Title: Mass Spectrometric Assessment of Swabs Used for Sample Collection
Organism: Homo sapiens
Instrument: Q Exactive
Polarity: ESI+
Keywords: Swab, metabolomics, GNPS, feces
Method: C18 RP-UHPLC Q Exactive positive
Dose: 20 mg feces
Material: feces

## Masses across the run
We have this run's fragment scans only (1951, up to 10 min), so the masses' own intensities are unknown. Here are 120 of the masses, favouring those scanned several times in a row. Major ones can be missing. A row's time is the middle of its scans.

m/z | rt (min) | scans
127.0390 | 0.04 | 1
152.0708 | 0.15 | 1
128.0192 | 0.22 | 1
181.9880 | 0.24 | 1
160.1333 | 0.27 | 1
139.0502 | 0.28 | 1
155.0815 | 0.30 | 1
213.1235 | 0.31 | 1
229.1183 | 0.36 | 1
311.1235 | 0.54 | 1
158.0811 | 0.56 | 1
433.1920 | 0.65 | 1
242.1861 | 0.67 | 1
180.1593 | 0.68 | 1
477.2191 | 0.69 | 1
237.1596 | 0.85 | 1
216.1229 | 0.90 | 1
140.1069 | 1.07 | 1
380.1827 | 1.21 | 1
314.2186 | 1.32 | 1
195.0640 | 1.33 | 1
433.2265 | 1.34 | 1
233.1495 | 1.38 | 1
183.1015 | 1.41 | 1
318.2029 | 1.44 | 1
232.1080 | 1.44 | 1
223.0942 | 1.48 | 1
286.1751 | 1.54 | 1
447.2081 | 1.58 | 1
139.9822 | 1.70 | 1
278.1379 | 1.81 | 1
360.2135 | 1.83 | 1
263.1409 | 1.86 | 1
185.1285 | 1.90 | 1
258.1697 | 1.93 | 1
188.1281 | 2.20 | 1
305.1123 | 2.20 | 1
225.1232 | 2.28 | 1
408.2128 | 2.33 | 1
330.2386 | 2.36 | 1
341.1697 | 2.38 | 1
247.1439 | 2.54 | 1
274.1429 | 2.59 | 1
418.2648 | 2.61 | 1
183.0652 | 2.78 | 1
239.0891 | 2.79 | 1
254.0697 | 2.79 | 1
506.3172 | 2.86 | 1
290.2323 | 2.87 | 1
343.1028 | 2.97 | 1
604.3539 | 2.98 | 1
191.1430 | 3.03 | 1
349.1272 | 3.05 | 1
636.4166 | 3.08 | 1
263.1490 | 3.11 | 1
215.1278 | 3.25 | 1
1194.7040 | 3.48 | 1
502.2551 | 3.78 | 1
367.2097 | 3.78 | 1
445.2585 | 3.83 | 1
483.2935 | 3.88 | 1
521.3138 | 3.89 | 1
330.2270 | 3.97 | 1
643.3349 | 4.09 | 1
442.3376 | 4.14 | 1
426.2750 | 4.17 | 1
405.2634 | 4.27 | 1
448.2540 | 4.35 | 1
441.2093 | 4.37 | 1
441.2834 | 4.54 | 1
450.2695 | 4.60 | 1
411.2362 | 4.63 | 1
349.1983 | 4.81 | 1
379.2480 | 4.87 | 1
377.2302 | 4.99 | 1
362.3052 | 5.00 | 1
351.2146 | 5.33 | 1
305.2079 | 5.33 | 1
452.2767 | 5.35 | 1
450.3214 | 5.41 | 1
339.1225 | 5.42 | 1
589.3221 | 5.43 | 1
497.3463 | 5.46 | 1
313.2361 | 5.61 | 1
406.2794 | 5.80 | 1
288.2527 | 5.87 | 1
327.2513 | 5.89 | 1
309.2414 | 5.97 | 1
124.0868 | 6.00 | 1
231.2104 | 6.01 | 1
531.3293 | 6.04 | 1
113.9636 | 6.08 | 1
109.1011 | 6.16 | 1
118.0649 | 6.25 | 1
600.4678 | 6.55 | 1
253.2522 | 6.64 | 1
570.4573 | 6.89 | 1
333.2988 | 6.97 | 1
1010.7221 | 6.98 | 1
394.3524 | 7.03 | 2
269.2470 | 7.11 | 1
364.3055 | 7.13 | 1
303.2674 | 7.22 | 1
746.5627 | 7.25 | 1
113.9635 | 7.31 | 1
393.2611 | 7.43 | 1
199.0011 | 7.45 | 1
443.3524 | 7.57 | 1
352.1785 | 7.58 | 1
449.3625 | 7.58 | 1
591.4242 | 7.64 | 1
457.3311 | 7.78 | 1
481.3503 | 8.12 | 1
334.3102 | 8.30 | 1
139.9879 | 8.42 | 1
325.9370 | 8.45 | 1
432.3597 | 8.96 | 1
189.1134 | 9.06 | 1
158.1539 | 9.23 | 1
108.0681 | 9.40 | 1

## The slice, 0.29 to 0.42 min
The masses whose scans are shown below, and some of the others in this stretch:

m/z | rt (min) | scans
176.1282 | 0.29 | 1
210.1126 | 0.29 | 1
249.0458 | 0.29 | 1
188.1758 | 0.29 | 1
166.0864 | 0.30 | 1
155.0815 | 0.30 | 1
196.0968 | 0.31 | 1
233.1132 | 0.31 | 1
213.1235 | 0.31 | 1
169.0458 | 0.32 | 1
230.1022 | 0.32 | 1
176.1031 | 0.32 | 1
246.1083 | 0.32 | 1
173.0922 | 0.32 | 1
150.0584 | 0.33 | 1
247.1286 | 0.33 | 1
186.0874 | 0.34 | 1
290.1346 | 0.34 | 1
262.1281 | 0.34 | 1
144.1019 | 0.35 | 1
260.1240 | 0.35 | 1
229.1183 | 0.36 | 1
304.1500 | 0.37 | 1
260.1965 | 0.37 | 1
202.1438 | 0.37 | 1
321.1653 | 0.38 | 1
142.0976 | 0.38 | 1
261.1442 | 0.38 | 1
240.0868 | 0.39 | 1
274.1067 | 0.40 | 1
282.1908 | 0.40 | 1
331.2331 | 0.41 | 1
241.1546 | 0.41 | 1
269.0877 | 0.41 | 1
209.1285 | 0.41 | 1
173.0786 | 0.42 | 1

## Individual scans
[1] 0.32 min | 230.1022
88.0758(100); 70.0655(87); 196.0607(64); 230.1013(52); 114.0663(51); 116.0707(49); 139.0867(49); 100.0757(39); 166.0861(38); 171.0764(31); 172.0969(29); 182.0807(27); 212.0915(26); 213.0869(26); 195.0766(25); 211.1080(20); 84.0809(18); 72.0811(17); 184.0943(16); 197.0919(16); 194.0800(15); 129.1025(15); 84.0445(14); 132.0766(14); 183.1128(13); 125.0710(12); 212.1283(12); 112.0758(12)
Assigned ions: 196.0607 C9H10NO4+, 166.0861 C9H12NO2+, 116.0707 C5H10NO2+, 100.0757 C5H10NO+, 88.0758 C4H10NO+, 70.0655 C4H8N+. Ion formula C10H16NO5+; adduct and structure open. (p = 0.91)

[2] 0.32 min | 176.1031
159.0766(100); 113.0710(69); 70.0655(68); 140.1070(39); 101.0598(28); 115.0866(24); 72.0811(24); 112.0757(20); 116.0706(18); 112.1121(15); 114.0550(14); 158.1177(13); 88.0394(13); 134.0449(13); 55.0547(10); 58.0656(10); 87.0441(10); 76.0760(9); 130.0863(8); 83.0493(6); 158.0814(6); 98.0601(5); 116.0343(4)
Tentative: Citrulline (C6H13N3O3, [M+H]+), NC(=O)NCCCC(N)C(=O)O, or a close isomer. Belongs to Organic acids and derivatives > Carboxylic acids and derivatives.

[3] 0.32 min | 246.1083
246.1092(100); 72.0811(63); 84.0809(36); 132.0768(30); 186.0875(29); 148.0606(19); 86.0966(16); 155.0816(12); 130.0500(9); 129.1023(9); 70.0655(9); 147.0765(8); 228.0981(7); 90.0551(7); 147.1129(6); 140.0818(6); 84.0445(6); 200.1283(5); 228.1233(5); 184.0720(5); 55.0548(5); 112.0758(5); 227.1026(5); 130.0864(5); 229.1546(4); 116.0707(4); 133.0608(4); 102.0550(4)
Ion formula C9H16N3O5+; adduct and structure open. (p = 0.96)

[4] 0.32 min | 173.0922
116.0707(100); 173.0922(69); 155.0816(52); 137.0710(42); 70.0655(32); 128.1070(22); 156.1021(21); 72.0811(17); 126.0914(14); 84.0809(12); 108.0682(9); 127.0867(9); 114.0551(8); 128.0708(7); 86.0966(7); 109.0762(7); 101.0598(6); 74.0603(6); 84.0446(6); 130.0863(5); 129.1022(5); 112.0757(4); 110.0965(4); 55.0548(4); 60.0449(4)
C7H13N2O3+; most likely C7H12N2O3 as [M+H]+. No structure assigned. (p = 0.89). Class: Carboxylic acids and derivatives.
Structure candidates for C7H12N2O3 [M+H]+, most likely first:
- Glycyl-L-proline, NCC(=O)N1CCCC1C(=O)O (48%)
- something else (52%)

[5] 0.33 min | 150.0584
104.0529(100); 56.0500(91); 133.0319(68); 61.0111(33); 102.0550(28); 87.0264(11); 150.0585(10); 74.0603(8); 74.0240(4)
Level 2: Methionine | C5H11NO2S | [M+H]+ | C(=O)(O)C(N)CCSC Stereochemistry is not determined. Belongs to Organic acids and derivatives / Carboxylic acids and derivatives.

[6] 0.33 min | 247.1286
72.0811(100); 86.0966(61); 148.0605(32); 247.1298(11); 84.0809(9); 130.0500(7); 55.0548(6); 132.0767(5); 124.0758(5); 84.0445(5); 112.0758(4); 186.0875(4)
Characteristic ions: 72.0811 valine immonium. Tentative: Val-Glu (C10H18N2O5, [M+H]+), CC(C)C(N)C(=O)NC(CCC(=O)O)C(=O)O, or a close isomer. Class: Carboxylic acids and derivatives.

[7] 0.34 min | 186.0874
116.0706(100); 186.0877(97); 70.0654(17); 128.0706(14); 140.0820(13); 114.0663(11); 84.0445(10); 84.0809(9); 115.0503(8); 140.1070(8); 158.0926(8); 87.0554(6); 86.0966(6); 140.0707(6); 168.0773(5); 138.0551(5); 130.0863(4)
Assigned product ions: 116.0706 C5H10NO2+, 70.0654 C4H8N+. Ion formula probably C7H12N3O3+. (p = 0.81)

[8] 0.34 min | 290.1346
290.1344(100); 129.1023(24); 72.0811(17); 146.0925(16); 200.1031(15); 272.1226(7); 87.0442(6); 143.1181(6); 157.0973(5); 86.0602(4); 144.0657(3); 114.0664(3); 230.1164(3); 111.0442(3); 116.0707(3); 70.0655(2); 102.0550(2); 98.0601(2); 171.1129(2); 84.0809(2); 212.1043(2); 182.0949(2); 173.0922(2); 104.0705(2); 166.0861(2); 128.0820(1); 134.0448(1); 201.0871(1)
Ion formula C11H20N3O6+; adduct and structure open. (p = 0.93)

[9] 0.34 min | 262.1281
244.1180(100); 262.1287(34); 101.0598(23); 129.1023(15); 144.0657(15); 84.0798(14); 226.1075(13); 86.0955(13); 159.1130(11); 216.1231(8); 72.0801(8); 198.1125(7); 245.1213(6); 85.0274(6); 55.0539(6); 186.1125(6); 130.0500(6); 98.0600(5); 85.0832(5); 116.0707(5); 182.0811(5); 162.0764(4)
Ion formula C11H20NO6+; adduct and structure open. (p = 1.00)

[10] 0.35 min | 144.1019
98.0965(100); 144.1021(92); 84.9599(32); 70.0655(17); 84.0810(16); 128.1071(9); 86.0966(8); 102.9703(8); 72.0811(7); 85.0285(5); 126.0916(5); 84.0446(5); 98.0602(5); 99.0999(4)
Ion formula C7H14NO2+; adduct and structure open. (p = 1.00)

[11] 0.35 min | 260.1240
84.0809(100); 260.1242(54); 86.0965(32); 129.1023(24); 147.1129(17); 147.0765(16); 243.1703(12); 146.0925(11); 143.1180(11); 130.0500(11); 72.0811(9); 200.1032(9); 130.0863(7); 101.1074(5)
Fragments: 86.0965 C5H12N+, 84.0809 C5H10N+. C10H18N3O5+; most likely C10H17N3O5 as [M+H]+. No structure assigned. (p = 0.96) Class: Carboxylic acids and derivatives.

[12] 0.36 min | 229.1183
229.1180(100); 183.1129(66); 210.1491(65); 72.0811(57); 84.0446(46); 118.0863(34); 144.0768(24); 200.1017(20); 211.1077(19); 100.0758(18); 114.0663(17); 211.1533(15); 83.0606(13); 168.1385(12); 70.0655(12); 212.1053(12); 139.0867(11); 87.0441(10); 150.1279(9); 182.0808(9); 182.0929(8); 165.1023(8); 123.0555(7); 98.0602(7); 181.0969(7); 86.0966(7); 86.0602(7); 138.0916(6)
Assigned product ions: 183.1129 C9H15N2O2+, 72.0811 C4H10N+. [M+H]+ of C10H16N2O4; a weak lead is Pyroglutamylvaline, CC(C)C(NC(=O)C1CCC(=O)N1)C(=O)O or something close to it. (p = 0.65). Class: Carboxylic acids and derivatives.
Structure candidates for C10H16N2O4 [M+H]+, most likely first:
- Pyroglutamylvaline, CC(C)C(NC(=O)C1CCC(=O)N1)C(=O)O (43%)
- something else (57%)

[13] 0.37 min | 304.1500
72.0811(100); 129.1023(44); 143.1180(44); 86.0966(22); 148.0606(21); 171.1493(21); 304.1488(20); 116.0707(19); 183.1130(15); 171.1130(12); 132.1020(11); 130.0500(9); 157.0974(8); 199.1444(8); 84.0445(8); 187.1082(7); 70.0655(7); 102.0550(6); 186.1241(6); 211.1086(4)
C12H22N3O6+; most likely C12H21N3O6 as [M+H]+. No structure assigned. (p = 0.98).
Structure candidates for C12H21N3O6 [M+H]+, most likely first:
- Val-Gly-Glu, CC(C)C(N)C(=O)NCC(=O)NC(CCC(=O)O)C(=O)O (43%)
- Gly-Val-Glu, CC(C)C(NC(=O)CN)C(=O)NC(CCC(=O)O)C(=O)O (3%)
- something else (54%)

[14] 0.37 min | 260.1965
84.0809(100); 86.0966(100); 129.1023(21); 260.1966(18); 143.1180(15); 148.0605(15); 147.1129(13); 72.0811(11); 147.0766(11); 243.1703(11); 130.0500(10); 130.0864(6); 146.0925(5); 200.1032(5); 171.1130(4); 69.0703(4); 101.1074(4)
C12H26N3O3+; most likely C12H25N3O3 as [M+H]+. No structure assigned. (p = 0.98). Class: Carboxylic acids and derivatives.
Structure candidates for C12H25N3O3 [M+H]+, most likely first:
- isoleucyl-lysine, CCC(C)C(N)C(=O)NC(CCCCN)C(=O)O (17%)
- leucyllysine, CC(C)CC(N)C(=O)NC(CCCCN)C(=O)O (10%)
- H-Lys-Leu-OH, CC(C)CC(NC(=O)C(N)CCCCN)C(=O)O (4%)
- Lysyl-Isoleucine, CCC(C)C(NC(=O)C(N)CCCCN)C(=O)O (4%)
- something else (65%)

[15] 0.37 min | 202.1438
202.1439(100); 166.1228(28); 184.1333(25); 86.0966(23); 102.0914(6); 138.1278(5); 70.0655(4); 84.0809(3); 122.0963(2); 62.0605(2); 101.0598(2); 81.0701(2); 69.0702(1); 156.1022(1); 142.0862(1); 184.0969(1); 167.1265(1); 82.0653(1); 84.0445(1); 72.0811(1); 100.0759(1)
Fragments: 184.1333 C10H18NO2+, 166.1228 C10H16NO+, 138.1278 C9H16N+, 102.0914 C5H12NO+, 86.0966 C5H12N+, 70.0655 C4H8N+. C10H20NO3+; most likely C10H19NO3 as [M+H]+. No structure assigned. (p = 0.88)

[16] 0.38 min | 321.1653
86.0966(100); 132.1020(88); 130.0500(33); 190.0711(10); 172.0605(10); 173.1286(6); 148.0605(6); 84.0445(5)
Ion formula probably C13H25N2O7+. Another ion of the same compound would help confirm this. (p = 0.75)

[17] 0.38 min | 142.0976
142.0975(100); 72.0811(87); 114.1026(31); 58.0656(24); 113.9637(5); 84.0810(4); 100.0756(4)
Ion formula C6H12N3O+; adduct and structure open. (p = 0.95).
Structure candidates for C6H11N3O [M+H]+, most likely first:
- 2-imino-1,5,5-trimethylimidazolidin-4-one, CN1C(=N)NC(=O)C1(C)C (31%)
- something else (69%)

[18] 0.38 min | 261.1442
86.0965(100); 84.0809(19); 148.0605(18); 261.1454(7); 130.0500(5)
[M+H]+ of Leu-Glu (C11H20N2O5); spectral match. CC(C)CC(N)C(=O)NC(CCC(=O)O)C(=O)O No standard was run, so an isomer is possible. Belongs to Carboxylic acids and derivatives.

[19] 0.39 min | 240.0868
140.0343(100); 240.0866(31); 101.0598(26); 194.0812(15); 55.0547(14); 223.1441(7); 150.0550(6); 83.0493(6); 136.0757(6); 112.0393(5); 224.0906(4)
C11H14NO5+; most likely C11H13NO5 as [M+H]+. No structure assigned. (p = 0.96) Class: Pyridines and derivatives.

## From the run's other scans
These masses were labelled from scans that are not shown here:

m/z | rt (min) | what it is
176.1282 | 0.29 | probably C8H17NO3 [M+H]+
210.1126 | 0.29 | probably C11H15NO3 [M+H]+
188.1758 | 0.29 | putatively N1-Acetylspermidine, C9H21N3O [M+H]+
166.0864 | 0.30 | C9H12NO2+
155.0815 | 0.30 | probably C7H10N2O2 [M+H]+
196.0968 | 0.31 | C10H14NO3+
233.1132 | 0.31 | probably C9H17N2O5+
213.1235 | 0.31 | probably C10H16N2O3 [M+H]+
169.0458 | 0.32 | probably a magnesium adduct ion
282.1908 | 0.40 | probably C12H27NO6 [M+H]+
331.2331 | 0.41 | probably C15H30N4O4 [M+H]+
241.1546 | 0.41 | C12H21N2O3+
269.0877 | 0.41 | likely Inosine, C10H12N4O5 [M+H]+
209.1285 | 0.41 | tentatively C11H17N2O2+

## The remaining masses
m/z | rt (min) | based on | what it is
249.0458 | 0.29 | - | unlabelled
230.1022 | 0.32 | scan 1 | C10H16NO5+
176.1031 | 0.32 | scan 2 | tentatively Citrulline or an isomer, C6H13N3O3 [M+H]+
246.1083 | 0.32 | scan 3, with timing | C9H16N3O5+, though it may just be [M+2Na-H]+ of the molecule that gives 202.1438 (C10H19NO3)
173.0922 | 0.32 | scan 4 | probably C7H12N2O3 [M+H]+
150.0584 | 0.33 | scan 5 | putatively Methionine, C5H11NO2S [M+H]+
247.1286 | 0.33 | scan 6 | tentatively Val-Glu or an isomer, C10H18N2O5 [M+H]+
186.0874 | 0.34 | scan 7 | tentatively C7H12N3O3+
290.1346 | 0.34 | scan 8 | C11H20N3O6+
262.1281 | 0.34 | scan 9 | C11H20NO6+
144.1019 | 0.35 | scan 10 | C7H14NO2+
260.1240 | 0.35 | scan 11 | probably C10H17N3O5 [M+H]+
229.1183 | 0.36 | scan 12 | tentatively Pyroglutamylvaline or an isomer, C10H16N2O4 [M+H]+
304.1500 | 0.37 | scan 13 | probably C12H21N3O6 [M+H]+
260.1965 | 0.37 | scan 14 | probably C12H25N3O3 [M+H]+
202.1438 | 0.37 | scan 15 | probably C10H19NO3 [M+H]+
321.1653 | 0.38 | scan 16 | tentatively C13H25N2O7+
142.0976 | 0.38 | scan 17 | C6H12N3O+
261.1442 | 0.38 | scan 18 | putatively Leu-Glu or an isomer, C11H20N2O5 [M+H]+
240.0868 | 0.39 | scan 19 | probably C11H13NO5 [M+H]+
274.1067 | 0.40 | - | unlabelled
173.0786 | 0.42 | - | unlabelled